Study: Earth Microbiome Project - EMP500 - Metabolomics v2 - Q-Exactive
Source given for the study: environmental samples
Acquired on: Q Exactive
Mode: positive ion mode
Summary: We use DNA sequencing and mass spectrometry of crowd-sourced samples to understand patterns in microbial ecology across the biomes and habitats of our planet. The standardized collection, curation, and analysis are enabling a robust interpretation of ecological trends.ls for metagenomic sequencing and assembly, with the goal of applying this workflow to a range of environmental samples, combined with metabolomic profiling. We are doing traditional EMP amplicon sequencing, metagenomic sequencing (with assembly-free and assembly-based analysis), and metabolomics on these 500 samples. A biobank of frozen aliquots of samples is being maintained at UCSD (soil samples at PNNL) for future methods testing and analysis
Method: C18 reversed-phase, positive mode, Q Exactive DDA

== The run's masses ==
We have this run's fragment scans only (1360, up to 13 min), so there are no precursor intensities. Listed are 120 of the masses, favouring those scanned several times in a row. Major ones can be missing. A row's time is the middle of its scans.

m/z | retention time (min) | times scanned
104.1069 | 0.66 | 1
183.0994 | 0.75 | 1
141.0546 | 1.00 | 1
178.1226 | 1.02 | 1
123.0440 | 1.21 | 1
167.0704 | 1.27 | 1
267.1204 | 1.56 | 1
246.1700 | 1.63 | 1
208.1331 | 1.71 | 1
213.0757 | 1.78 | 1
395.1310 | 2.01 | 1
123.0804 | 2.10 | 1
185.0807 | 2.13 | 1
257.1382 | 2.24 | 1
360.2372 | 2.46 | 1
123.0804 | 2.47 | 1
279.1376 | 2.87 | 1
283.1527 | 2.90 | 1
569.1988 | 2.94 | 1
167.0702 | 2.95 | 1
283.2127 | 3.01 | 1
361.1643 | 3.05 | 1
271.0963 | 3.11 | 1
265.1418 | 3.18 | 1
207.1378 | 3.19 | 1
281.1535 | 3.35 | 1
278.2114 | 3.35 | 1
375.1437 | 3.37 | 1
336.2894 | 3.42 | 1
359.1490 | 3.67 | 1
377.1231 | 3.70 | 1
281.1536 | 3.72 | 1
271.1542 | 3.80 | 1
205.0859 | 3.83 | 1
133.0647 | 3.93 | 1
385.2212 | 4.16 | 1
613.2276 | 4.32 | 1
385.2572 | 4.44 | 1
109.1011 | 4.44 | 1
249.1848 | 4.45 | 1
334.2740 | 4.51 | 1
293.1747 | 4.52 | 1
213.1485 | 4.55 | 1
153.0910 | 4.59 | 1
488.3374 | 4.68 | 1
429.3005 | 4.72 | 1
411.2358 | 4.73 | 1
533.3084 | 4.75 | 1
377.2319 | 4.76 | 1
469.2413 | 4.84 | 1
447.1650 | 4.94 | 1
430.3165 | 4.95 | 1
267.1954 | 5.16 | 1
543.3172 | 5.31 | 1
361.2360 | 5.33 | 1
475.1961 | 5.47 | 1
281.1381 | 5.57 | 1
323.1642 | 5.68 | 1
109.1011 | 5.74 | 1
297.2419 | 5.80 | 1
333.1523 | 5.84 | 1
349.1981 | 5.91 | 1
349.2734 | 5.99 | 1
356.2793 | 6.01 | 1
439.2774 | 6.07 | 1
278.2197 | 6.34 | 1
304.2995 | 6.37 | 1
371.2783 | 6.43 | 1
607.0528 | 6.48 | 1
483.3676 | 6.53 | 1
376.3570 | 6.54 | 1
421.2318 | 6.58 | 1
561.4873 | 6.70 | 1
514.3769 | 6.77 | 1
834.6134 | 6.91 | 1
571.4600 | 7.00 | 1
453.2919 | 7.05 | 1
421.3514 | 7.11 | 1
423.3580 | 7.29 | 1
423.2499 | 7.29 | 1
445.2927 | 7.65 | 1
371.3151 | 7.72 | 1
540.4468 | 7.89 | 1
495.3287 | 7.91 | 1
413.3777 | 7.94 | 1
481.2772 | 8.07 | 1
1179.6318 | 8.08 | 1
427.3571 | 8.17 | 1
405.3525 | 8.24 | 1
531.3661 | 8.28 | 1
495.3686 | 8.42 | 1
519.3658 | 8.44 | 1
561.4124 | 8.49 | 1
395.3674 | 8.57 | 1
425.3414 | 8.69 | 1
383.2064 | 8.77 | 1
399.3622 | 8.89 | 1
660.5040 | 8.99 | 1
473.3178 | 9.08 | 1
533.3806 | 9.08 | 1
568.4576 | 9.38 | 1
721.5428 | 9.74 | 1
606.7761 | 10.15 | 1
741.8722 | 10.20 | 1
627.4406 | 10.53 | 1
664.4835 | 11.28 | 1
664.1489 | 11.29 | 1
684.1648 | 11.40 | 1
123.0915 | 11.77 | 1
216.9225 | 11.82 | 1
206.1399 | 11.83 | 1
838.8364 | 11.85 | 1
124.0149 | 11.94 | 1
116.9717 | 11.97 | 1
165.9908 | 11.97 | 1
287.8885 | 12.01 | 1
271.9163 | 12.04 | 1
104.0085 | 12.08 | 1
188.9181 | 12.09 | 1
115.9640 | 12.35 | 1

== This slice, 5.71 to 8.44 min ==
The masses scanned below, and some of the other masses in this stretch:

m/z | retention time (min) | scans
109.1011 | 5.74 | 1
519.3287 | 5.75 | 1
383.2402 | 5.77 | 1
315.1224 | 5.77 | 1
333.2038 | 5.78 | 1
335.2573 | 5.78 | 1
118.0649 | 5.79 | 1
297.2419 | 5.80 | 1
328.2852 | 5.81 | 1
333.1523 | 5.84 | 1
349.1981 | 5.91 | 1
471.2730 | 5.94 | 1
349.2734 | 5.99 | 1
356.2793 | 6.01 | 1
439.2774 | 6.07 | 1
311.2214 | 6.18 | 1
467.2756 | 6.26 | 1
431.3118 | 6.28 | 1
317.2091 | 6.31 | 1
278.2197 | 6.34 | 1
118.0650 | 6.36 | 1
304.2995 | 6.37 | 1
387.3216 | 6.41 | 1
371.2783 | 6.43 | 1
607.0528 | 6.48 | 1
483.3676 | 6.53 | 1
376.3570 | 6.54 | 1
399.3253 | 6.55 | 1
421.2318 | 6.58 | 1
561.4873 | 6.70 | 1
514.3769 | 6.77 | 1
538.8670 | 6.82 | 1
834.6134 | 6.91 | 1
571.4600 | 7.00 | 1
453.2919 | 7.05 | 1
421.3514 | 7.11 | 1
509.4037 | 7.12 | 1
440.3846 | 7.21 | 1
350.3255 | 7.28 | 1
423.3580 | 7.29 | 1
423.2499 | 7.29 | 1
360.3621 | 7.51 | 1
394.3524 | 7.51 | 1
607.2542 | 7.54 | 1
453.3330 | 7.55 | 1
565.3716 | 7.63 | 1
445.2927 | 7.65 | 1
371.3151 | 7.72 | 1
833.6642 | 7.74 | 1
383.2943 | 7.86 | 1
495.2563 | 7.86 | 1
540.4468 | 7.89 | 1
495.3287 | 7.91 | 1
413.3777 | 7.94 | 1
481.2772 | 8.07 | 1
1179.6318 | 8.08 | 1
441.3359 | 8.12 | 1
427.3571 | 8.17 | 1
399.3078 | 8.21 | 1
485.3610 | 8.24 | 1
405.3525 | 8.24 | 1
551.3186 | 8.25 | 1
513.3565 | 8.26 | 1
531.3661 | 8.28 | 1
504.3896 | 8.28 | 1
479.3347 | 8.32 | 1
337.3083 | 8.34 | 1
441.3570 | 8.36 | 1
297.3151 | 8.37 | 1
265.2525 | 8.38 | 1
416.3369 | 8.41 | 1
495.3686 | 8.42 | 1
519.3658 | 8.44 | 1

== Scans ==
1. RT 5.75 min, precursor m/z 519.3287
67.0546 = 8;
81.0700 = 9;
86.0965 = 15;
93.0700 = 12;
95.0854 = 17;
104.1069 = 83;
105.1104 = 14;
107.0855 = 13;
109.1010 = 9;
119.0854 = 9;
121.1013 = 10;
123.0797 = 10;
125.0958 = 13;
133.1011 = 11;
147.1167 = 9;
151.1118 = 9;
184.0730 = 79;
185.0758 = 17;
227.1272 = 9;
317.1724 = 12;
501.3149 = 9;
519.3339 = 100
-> Fragments with one fitting formula: 151.1118 C10H15O+, 147.1167 C11H15+, 133.1011 C10H13+, 125.0958 C8H13O+, 119.0854 C9H11+, 109.1010 C8H13+, 107.0855 C8H11+, 104.1069 C5H14NO+, 95.0854 C7H11+, 93.0700 C7H9+, 86.0965 C5H12N+, 81.0700 C6H9+, 67.0546 C5H7+. Possible markers: 104.1069 (choline). No confident formula. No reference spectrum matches.

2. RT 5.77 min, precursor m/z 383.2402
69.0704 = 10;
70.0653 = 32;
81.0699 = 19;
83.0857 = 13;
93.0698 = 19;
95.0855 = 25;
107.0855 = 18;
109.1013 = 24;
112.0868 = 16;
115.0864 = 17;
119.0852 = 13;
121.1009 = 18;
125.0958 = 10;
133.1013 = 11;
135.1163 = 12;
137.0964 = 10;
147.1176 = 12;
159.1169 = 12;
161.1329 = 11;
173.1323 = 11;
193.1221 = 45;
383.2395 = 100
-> Fragments with one fitting formula: 173.1323 C13H17+, 161.1329 C12H17+, 159.1169 C12H15+, 137.0964 C9H13O+, 135.1163 C10H15+, 133.1013 C10H13+, 125.0958 C8H13O+, 119.0852 C9H11+, 115.0864 C5H11N2O+, 112.0868 C5H10N3+, 109.1013 C8H13+, 107.0855 C8H11+, 95.0855 C7H11+, 93.0698 C7H9+, 83.0857 C6H11+, 81.0699 C6H9+, 70.0653 C4H8N+. Possible markers: 70.0653 (proline immonium). Formula candidates: C17H31N6O4+ 0.19. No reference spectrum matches.

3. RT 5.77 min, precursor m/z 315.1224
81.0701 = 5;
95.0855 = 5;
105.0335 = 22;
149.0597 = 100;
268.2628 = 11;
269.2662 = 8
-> [M+H]+ of C18H18O5, probably Diethylene glycol dibenzoate, O=C(OCCOCCOC(=O)c1ccccc1)c1ccccc1.
Chance of each structure for C18H18O5 [M+H]+: 0.79 Diethylene glycol dibenzoate, O=C(OCCOCCOC(=O)c1ccccc1)c1ccccc1; 0.21 not listed
Peaks: m/z 149.0597 C9H9O2+ (piece *CCOC(=O)c1ccccc1); m/z 105.0335 C7H5O+ benzoyl; m/z 95.0855 C7H11+; m/z 81.0701 C6H9+

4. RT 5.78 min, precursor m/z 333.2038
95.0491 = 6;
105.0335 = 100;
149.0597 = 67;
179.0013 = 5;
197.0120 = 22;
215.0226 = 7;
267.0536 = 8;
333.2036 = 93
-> Best ion formula, uncertain: C18H30NaO4+. Another ion of the same compound would help confirm this.
Peaks: m/z 333.2036 C18H30NaO4+ (precursor); m/z 149.0597 C9H9O2+; m/z 105.0335 C7H5O+; m/z 95.0491 C6H7O+

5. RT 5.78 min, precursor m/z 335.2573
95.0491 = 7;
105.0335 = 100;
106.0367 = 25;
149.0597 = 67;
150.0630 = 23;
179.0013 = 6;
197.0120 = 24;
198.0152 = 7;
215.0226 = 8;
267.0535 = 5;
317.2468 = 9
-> Formula candidates: C21H35O3+ 0.82. Assuming C21H35O3+: fragments: 317.2468 C21H33O2+, 149.0597 C9H9O2+, 105.0335 C7H5O+, 95.0491 C6H7O+. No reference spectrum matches.

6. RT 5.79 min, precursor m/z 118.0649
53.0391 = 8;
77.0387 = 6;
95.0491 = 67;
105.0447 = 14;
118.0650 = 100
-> Best ion formula, uncertain: C8H8N+.

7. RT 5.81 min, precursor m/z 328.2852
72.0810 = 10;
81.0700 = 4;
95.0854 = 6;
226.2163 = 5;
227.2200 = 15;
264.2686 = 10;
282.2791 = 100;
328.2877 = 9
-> Ion C19H38NO3+, likely [M+H]+ of C19H37NO3; structure open.
Peaks: m/z 328.2877 C19H38NO3+ (precursor); m/z 282.2791 C18H36NO+ (loss of CH2O2); m/z 264.2686 C18H34N+ (loss of CH2O2 + H2O); m/z 226.2163 C14H28NO+; m/z 95.0854 C7H11+; m/z 81.0700 C6H9+; m/z 72.0810 C4H10N+

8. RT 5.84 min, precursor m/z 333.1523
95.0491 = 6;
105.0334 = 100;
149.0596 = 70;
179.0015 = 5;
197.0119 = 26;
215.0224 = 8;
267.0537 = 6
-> Best ion formula, uncertain: C18H22NO5+. The selected precursor is its M+1 isotope peak.

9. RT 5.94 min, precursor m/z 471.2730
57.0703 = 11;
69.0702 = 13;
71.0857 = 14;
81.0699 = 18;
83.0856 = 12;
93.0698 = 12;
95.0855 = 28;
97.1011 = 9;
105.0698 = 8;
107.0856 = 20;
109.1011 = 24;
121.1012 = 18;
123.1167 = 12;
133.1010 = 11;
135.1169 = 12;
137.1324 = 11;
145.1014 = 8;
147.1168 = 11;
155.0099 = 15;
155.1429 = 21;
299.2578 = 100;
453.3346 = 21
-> Fragments with one fitting formula: 155.1429 C10H19O+, 147.1168 C11H15+, 145.1014 C11H13+, 137.1324 C10H17+, 135.1169 C10H15+, 133.1010 C10H13+, 123.1167 C9H15+, 109.1011 C8H13+, 107.0856 C8H11+, 105.0698 C8H9+, 97.1011 C7H13+, 95.0855 C7H11+, 93.0698 C7H9+, 83.0856 C6H11+, 81.0699 C6H9+, 71.0857 C5H11+, 69.0702 C5H9+, 57.0703 C4H9+. Formula candidates: C28H39O6+ 0.34. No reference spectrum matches.

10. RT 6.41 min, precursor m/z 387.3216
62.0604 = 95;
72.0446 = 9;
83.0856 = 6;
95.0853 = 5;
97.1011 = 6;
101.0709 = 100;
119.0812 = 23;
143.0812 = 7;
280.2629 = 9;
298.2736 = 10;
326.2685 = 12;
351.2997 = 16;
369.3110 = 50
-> Ion C21H43N2O4+, likely [M+H]+ of C21H42N2O4; structure open.
Peaks: m/z 369.3110 C21H41N2O3+ (loss of H2O); m/z 351.2997 C21H39N2O2+ (loss of 2 H2O); m/z 326.2685 C19H36NO3+ (loss of C2H7NO); m/z 298.2736 C18H36NO2+ (loss of C3H7NO2); m/z 280.2629 C18H34NO+; m/z 143.0812 C6H11N2O2+; m/z 119.0812 C4H11N2O2+; m/z 101.0709 C4H9N2O+; m/z 97.1011 C7H13+; m/z 95.0853 C7H11+; m/z 83.0856 C6H11+; m/z 72.0446 C3H6NO+; m/z 62.0604 C2H8NO+

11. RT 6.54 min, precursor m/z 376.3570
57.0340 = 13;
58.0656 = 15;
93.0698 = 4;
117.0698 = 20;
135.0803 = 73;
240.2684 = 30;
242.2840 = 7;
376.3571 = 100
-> Ion C25H46NO+, likely [M]+ of C25H46NO; structure open. Class: Benzene and substituted derivatives.
Chance of each structure for C25H46NO [M]+: 0.23 CCCCCCCCCCCCCC[N+](C)(C)C(C)C(O)c1ccccc1 (in silico); 0.77 not listed
Peaks: m/z 376.3571 C25H46NO+ (precursor); m/z 242.2840 C16H36N+; m/z 240.2684 C16H34N+; m/z 135.0803 C9H11O+; m/z 117.0698 C9H9+; m/z 93.0698 C7H9+; m/z 58.0656 C3H8N+; m/z 57.0340 C3H5O+

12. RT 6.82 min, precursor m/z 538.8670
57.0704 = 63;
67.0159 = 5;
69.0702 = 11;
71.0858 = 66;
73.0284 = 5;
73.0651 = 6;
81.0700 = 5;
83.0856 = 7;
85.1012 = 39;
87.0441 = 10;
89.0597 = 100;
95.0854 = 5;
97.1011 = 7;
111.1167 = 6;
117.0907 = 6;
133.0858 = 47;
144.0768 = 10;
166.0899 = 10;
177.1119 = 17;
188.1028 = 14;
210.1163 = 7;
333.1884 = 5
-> Fragments with one fitting formula: 144.0768 C5H10N3O2+, 133.0858 C6H13O3+, 117.0907 C6H13O2+, 111.1167 C8H15+, 97.1011 C7H13+, 89.0597 C4H9O2+, 87.0441 C4H7O2+, 85.1012 C6H13+, 83.0856 C6H11+, 73.0651 C4H9O+, 73.0284 C3H5O2+, 71.0858 C5H11+, 69.0702 C5H9+, 57.0704 C4H9+. Possible markers: 133.0858 (polyethylene glycol unit), 89.0597 (polyethylene glycol unit). No confident formula. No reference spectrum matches.

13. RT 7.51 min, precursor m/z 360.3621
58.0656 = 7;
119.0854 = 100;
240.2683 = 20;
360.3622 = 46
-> [M]+ of C25H46N; a weak lead is (4-ethylphenyl)methyl-dimethyl-tetradecylazanium, CCCCCCCCCCCCCC[N+](C)(C)Cc1ccc(CC)cc1 or something close to it.
Peaks: m/z 360.3622 C25H46N+ (precursor); m/z 240.2683 C16H34N+; m/z 119.0854 C9H11+; m/z 58.0656 C3H8N+

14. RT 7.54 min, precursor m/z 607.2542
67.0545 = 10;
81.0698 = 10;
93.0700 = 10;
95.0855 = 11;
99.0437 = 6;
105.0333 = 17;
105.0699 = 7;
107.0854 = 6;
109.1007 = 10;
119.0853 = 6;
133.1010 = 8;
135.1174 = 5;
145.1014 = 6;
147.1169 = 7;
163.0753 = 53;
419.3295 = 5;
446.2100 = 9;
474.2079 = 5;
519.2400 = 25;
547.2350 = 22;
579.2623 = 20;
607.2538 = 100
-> Best ion formula, uncertain: C35H35N4O6+. This spectrum alone may not be enough to confirm it.
Peaks: m/z 607.2538 C35H35N4O6+ (precursor); m/z 163.0753 C10H11O2+; m/z 147.1169 C11H15+; m/z 145.1014 C11H13+; m/z 135.1174 C10H15+; m/z 133.1010 C10H13+; m/z 119.0853 C9H11+; m/z 109.1007 C8H13+; m/z 107.0854 C8H11+; m/z 105.0699 C8H9+; m/z 105.0333 C7H5O+; m/z 99.0437 C5H7O2+; m/z 95.0855 C7H11+; m/z 93.0700 C7H9+; m/z 81.0698 C6H9+; m/z 67.0545 C5H7+

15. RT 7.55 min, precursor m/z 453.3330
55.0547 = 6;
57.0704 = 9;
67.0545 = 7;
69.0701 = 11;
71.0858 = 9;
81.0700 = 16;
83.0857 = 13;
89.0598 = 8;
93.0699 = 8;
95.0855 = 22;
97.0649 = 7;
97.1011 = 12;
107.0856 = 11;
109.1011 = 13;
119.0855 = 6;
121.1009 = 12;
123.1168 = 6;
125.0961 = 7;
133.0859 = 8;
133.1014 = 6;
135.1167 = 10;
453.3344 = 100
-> C28H46NaO3+ fits the precursor's mass; [M+Na]+ of C28H46O3. Structure not assigned.
Peaks: m/z 453.3344 C28H46NaO3+ (precursor); m/z 135.1167 C10H15+; m/z 133.1014 C10H13+; m/z 125.0961 C8H13O+; m/z 123.1168 C9H15+; m/z 119.0855 C9H11+; m/z 109.1011 C8H13+; m/z 107.0856 C8H11+; m/z 97.1011 C7H13+; m/z 97.0649 C6H9O+; m/z 95.0855 C7H11+; m/z 93.0699 C7H9+; m/z 83.0857 C6H11+; m/z 81.0700 C6H9+; m/z 71.0858 C5H11+; m/z 69.0701 C5H9+; m/z 67.0545 C5H7+; m/z 57.0704 C4H9+; m/z 55.0547 C4H7+

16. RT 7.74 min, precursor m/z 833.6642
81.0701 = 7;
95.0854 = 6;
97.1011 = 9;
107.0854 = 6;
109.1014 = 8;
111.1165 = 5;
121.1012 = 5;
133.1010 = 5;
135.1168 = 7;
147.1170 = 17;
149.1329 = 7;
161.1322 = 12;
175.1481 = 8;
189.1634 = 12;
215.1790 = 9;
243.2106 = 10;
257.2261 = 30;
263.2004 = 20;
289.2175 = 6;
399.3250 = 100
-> Best ion formula, uncertain: C54H89O6+.
Peaks: m/z 399.3250 C27H43O2+; m/z 263.2004 C17H27O2+; m/z 257.2261 C19H29+; m/z 243.2106 C18H27+; m/z 215.1790 C16H23+; m/z 189.1634 C14H21+; m/z 175.1481 C13H19+; m/z 161.1322 C12H17+; m/z 149.1329 C11H17+; m/z 147.1170 C11H15+; m/z 135.1168 C10H15+; m/z 133.1010 C10H13+; m/z 111.1165 C8H15+; m/z 109.1014 C8H13+; m/z 107.0854 C8H11+; m/z 97.1011 C7H13+; m/z 95.0854 C7H11+; m/z 81.0701 C6H9+

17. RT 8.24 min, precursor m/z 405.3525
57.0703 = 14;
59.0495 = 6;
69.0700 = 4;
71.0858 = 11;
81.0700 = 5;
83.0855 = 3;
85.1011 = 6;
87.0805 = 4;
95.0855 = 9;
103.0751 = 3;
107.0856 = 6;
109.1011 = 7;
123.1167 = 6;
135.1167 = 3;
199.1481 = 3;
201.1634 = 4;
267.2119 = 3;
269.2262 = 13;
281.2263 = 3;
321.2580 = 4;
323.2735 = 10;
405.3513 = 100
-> Ion formula C30H45+; adduct and structure open. This scan alone may not settle the call.
Peaks: m/z 405.3513 C30H45+ (precursor); m/z 323.2735 C24H35+ (loss of C6H10); m/z 321.2580 C24H33+ (loss of C6H12); m/z 281.2263 C21H29+; m/z 269.2262 C20H29+; m/z 201.1634 C15H21+; m/z 199.1481 C15H19+; m/z 135.1167 C10H15+; m/z 123.1167 C9H15+; m/z 109.1011 C8H13+; m/z 107.0856 C8H11+; m/z 95.0855 C7H11+; m/z 85.1011 C6H13+; m/z 83.0855 C6H11+; m/z 81.0700 C6H9+; m/z 71.0858 C5H11+; m/z 69.0700 C5H9+; m/z 57.0703 C4H9+

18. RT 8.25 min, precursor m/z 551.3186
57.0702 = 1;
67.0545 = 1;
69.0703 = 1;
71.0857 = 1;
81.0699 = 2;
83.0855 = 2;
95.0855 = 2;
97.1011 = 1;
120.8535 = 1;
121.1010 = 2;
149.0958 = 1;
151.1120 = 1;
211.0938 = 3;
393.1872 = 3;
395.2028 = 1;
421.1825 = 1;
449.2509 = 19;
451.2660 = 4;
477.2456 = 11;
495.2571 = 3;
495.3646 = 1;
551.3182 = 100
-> Best ion formula, uncertain: C28H48NaO9+.
Peaks: m/z 551.3182 C28H48NaO9+ (precursor); m/z 495.2571 C24H40NaO9+ (loss of C4H8); m/z 477.2456 C24H38NaO8+ (loss of C4H10O); m/z 451.2660 C23H40NaO7+; m/z 449.2509 C23H38NaO7+; m/z 421.1825 C20H30NaO8+; m/z 395.2028 C19H32NaO7+; m/z 393.1872 C19H30NaO7+; m/z 211.0938 C9H16NaO4+; m/z 151.1120 C10H15O+; m/z 149.0958 C10H13O+; m/z 97.1011 C7H13+; m/z 95.0855 C7H11+; m/z 83.0855 C6H11+; m/z 81.0699 C6H9+; m/z 71.0857 C5H11+; m/z 69.0703 C5H9+; m/z 67.0545 C5H7+; m/z 57.0702 C4H9+

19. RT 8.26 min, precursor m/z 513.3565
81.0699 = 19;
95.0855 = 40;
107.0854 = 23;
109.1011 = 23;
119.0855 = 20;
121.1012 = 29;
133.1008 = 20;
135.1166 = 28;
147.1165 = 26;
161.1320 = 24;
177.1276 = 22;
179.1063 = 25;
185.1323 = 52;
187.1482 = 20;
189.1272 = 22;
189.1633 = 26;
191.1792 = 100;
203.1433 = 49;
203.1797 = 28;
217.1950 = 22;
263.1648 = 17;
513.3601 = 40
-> Ion C30H50NaO5+, likely [M+Na]+ of C30H50O5; structure open. This scan alone may not settle the call.
Peaks: m/z 513.3601 C30H50NaO5+ (precursor); m/z 263.1648 C16H23O3+; m/z 217.1950 C16H25+; m/z 203.1797 C15H23+; m/z 203.1433 C14H19O+; m/z 191.1792 C14H23+; m/z 189.1633 C14H21+; m/z 189.1272 C13H17O+; m/z 187.1482 C14H19+; m/z 185.1323 C14H17+; m/z 179.1063 C11H15O2+; m/z 177.1276 C12H17O+; m/z 161.1320 C12H17+; m/z 147.1165 C11H15+; m/z 135.1166 C10H15+; m/z 133.1008 C10H13+; m/z 119.0855 C9H11+; m/z 109.1011 C8H13+; m/z 107.0854 C8H11+; m/z 95.0855 C7H11+; m/z 81.0699 C6H9+

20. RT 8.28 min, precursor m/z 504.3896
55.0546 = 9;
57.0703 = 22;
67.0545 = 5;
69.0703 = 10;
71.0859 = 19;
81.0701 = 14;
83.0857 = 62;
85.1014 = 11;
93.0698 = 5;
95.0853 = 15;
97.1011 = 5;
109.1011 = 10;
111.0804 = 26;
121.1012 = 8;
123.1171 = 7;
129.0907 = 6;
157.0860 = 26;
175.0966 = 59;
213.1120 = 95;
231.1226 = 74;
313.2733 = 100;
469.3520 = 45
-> Ion C27H54NO7+, likely [M+NH4]+ of C27H50O7; structure open.
Peaks: m/z 469.3520 C27H49O6+ (loss of H2O + NH3); m/z 313.2733 C19H37O3+; m/z 231.1226 C11H19O5+; m/z 213.1120 C11H17O4+; m/z 175.0966 C8H15O4+; m/z 157.0860 C8H13O3+; m/z 129.0907 C7H13O2+; m/z 123.1171 C9H15+; m/z 111.0804 C7H11O+; m/z 109.1011 C8H13+; m/z 97.1011 C7H13+; m/z 95.0853 C7H11+; m/z 93.0698 C7H9+; m/z 85.1014 C6H13+; m/z 83.0857 C6H11+; m/z 81.0701 C6H9+; m/z 71.0859 C5H11+; m/z 69.0703 C5H9+; m/z 67.0545 C5H7+; m/z 57.0703 C4H9+; m/z 55.0546 C4H7+

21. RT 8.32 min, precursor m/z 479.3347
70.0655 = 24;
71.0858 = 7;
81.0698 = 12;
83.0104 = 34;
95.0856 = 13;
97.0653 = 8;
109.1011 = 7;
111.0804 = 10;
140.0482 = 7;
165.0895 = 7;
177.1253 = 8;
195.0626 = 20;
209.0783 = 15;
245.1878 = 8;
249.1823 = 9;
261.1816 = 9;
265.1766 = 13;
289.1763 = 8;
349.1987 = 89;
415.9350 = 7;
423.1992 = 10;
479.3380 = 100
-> Fragments with one fitting formula: 111.0804 C7H11O+, 109.1011 C8H13+, 95.0856 C7H11+, 81.0698 C6H9+, 71.0858 C5H11+, 70.0655 C4H8N+. Possible markers: 70.0655 (proline immonium). No confident formula. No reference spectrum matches.

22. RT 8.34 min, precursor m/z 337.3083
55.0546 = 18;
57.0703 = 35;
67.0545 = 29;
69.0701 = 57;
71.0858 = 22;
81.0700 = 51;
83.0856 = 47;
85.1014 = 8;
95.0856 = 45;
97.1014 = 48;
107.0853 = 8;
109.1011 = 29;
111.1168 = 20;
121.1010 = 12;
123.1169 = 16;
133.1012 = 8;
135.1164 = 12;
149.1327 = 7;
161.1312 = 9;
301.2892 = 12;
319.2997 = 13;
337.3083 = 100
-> Ion formula C22H41O2+; adduct and structure open.
Peaks: m/z 337.3083 C22H41O2+ (precursor); m/z 319.2997 C22H39O+ (loss of H2O); m/z 301.2892 C22H37+ (loss of 2 H2O); m/z 149.1327 C11H17+; m/z 135.1164 C10H15+; m/z 133.1012 C10H13+; m/z 123.1169 C9H15+; m/z 111.1168 C8H15+; m/z 109.1011 C8H13+; m/z 107.0853 C8H11+; m/z 97.1014 C7H13+; m/z 95.0856 C7H11+; m/z 85.1014 C6H13+; m/z 83.0856 C6H11+; m/z 81.0700 C6H9+; m/z 71.0858 C5H11+; m/z 69.0701 C5H9+; m/z 67.0545 C5H7+; m/z 57.0703 C4H9+; m/z 55.0546 C4H7+

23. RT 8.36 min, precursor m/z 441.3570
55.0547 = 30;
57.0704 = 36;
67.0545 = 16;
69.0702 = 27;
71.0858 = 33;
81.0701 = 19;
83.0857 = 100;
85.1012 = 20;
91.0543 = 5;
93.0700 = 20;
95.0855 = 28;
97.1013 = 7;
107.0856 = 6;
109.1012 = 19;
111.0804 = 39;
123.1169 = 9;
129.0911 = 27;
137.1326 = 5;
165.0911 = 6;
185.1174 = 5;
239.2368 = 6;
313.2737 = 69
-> Best ion formula, uncertain: C26H49O5+. Another ion of the same compound would help confirm this.
Peaks: m/z 313.2737 C19H37O3+; m/z 239.2368 C16H31O+; m/z 185.1174 C10H17O3+; m/z 165.0911 C10H13O2+; m/z 137.1326 C10H17+; m/z 129.0911 C7H13O2+; m/z 123.1169 C9H15+; m/z 111.0804 C7H11O+; m/z 109.1012 C8H13+; m/z 107.0856 C8H11+; m/z 97.1013 C7H13+; m/z 95.0855 C7H11+; m/z 93.0700 C7H9+; m/z 91.0543 C7H7+; m/z 85.1012 C6H13+; m/z 83.0857 C6H11+; m/z 81.0701 C6H9+; m/z 71.0858 C5H11+; m/z 69.0702 C5H9+; m/z 67.0545 C5H7+; m/z 57.0704 C4H9+; m/z 55.0547 C4H7+

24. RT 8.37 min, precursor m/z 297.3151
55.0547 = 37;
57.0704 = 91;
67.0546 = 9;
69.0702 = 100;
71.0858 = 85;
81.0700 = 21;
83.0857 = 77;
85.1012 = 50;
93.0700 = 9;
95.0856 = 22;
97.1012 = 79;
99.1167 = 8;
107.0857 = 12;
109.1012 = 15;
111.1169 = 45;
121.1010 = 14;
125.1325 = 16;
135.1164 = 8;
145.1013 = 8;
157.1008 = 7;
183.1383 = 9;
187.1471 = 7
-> Ion formula C20H41O+; adduct and structure open.
Peaks: m/z 125.1325 C9H17+; m/z 111.1169 C8H15+; m/z 109.1012 C8H13+; m/z 99.1167 C7H15+; m/z 97.1012 C7H13+; m/z 95.0856 C7H11+; m/z 85.1012 C6H13+; m/z 83.0857 C6H11+; m/z 81.0700 C6H9+; m/z 71.0858 C5H11+; m/z 69.0702 C5H9+; m/z 67.0546 C5H7+; m/z 57.0704 C4H9+; m/z 55.0547 C4H7+

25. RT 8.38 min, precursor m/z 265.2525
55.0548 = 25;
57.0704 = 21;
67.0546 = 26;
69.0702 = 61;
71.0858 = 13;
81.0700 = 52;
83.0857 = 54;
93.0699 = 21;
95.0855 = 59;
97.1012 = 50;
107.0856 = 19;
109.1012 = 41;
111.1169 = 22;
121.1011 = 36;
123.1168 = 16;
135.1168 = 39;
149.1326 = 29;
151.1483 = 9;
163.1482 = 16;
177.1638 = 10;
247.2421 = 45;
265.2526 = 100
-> Ion formula C18H33O+; adduct and structure open.
Peaks: m/z 265.2526 C18H33O+ (precursor); m/z 247.2421 C18H31+ (loss of H2O); m/z 177.1638 C13H21+ (loss of C5H12O); m/z 163.1482 C12H19+; m/z 151.1483 C11H19+; m/z 149.1326 C11H17+; m/z 135.1168 C10H15+; m/z 123.1168 C9H15+; m/z 111.1169 C8H15+; m/z 109.1012 C8H13+; m/z 107.0856 C8H11+; m/z 97.1012 C7H13+; m/z 95.0855 C7H11+; m/z 93.0699 C7H9+; m/z 83.0857 C6H11+; m/z 81.0700 C6H9+; m/z 71.0858 C5H11+; m/z 69.0702 C5H9+; m/z 67.0546 C5H7+; m/z 57.0704 C4H9+; m/z 55.0548 C4H7+

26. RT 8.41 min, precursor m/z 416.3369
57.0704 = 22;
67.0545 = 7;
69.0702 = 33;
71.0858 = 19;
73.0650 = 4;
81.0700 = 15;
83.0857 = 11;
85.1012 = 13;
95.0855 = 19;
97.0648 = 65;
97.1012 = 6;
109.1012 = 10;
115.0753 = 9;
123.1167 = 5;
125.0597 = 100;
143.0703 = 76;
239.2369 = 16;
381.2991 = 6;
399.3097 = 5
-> Ion formula C23H46NO5+; adduct and structure open.
Peaks: m/z 399.3097 C23H43O5+ (loss of NH3); m/z 381.2991 C23H41O4+ (loss of H2O + NH3); m/z 239.2369 C16H31O+; m/z 143.0703 C7H11O3+; m/z 125.0597 C7H9O2+; m/z 123.1167 C9H15+; m/z 115.0753 C6H11O2+; m/z 109.1012 C8H13+; m/z 97.1012 C7H13+; m/z 97.0648 C6H9O+; m/z 95.0855 C7H11+; m/z 85.1012 C6H13+; m/z 83.0857 C6H11+; m/z 81.0700 C6H9+; m/z 73.0650 C4H9O+; m/z 71.0858 C5H11+; m/z 69.0702 C5H9+; m/z 67.0545 C5H7+; m/z 57.0704 C4H9+

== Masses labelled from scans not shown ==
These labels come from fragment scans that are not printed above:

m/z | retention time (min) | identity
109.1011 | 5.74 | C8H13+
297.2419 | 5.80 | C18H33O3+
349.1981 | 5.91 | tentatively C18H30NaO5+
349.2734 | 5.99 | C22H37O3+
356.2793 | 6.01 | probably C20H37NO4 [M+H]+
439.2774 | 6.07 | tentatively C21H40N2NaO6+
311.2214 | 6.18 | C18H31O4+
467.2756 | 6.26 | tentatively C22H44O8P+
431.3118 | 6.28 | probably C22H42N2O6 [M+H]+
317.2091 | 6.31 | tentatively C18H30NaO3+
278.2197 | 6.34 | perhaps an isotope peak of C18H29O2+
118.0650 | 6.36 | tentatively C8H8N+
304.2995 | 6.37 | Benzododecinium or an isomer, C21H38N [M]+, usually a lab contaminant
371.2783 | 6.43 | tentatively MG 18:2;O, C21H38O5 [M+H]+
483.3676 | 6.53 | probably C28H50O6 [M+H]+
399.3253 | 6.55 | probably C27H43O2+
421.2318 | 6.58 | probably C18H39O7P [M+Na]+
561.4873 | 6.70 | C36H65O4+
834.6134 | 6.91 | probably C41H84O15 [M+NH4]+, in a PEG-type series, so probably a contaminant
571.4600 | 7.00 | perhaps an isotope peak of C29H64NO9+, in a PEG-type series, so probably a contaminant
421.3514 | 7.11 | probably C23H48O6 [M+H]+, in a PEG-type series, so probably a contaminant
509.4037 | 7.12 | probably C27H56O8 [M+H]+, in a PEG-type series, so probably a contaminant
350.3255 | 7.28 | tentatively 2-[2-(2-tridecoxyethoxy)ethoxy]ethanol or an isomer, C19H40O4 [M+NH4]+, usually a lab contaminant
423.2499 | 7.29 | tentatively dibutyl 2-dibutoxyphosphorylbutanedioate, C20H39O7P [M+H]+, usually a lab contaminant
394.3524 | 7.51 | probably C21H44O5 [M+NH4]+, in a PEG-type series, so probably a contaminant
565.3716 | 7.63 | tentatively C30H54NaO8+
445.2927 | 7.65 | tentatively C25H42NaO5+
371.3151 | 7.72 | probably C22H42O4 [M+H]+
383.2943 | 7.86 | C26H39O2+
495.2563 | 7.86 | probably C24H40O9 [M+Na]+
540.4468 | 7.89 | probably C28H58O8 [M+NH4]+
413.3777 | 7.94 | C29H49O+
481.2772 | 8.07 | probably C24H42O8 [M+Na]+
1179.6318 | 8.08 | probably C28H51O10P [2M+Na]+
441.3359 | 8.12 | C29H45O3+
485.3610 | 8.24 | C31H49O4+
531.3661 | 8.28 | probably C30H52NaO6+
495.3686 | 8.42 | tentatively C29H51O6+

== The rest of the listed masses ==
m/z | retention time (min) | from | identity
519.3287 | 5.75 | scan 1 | not assigned
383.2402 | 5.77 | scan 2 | not assigned
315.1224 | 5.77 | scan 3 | likely Diethylene glycol dibenzoate, C18H18O5 [M+H]+, usually a lab contaminant
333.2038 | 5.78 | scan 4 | tentatively C18H30NaO4+
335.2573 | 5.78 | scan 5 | not assigned
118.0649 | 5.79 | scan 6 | tentatively C8H8N+
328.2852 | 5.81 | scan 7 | probably C19H37NO3 [M+H]+
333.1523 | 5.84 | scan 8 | perhaps an isotope peak of C18H22NO5+
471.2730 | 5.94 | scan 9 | not assigned
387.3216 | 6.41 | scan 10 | probably C21H42N2O4 [M+H]+
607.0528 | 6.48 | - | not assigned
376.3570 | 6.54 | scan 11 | probably C25H46NO [M]+
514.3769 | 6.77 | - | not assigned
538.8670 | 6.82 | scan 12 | not assigned
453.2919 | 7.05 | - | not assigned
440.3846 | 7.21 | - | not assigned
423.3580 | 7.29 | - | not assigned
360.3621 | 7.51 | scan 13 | tentatively (4-ethylphenyl)methyl-dimethyl-tetradecylazanium or an isomer, C25H46N [M]+, usually a lab contaminant
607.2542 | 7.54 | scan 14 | tentatively C35H35N4O6+
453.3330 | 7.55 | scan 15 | probably C28H46O3 [M+Na]+
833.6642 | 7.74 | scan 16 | tentatively C54H89O6+
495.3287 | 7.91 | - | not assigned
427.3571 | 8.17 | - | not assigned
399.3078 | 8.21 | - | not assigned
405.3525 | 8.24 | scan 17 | probably C30H45+
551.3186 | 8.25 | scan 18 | tentatively C28H48NaO9+
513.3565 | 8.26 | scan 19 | probably C30H50O5 [M+Na]+
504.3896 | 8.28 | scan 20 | probably C27H50O7 [M+NH4]+
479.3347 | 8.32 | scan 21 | not assigned
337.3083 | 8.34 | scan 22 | C22H41O2+
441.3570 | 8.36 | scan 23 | tentatively C26H49O5+
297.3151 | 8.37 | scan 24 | C20H41O+
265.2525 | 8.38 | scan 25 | C18H33O+
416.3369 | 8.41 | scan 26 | C23H46NO5+
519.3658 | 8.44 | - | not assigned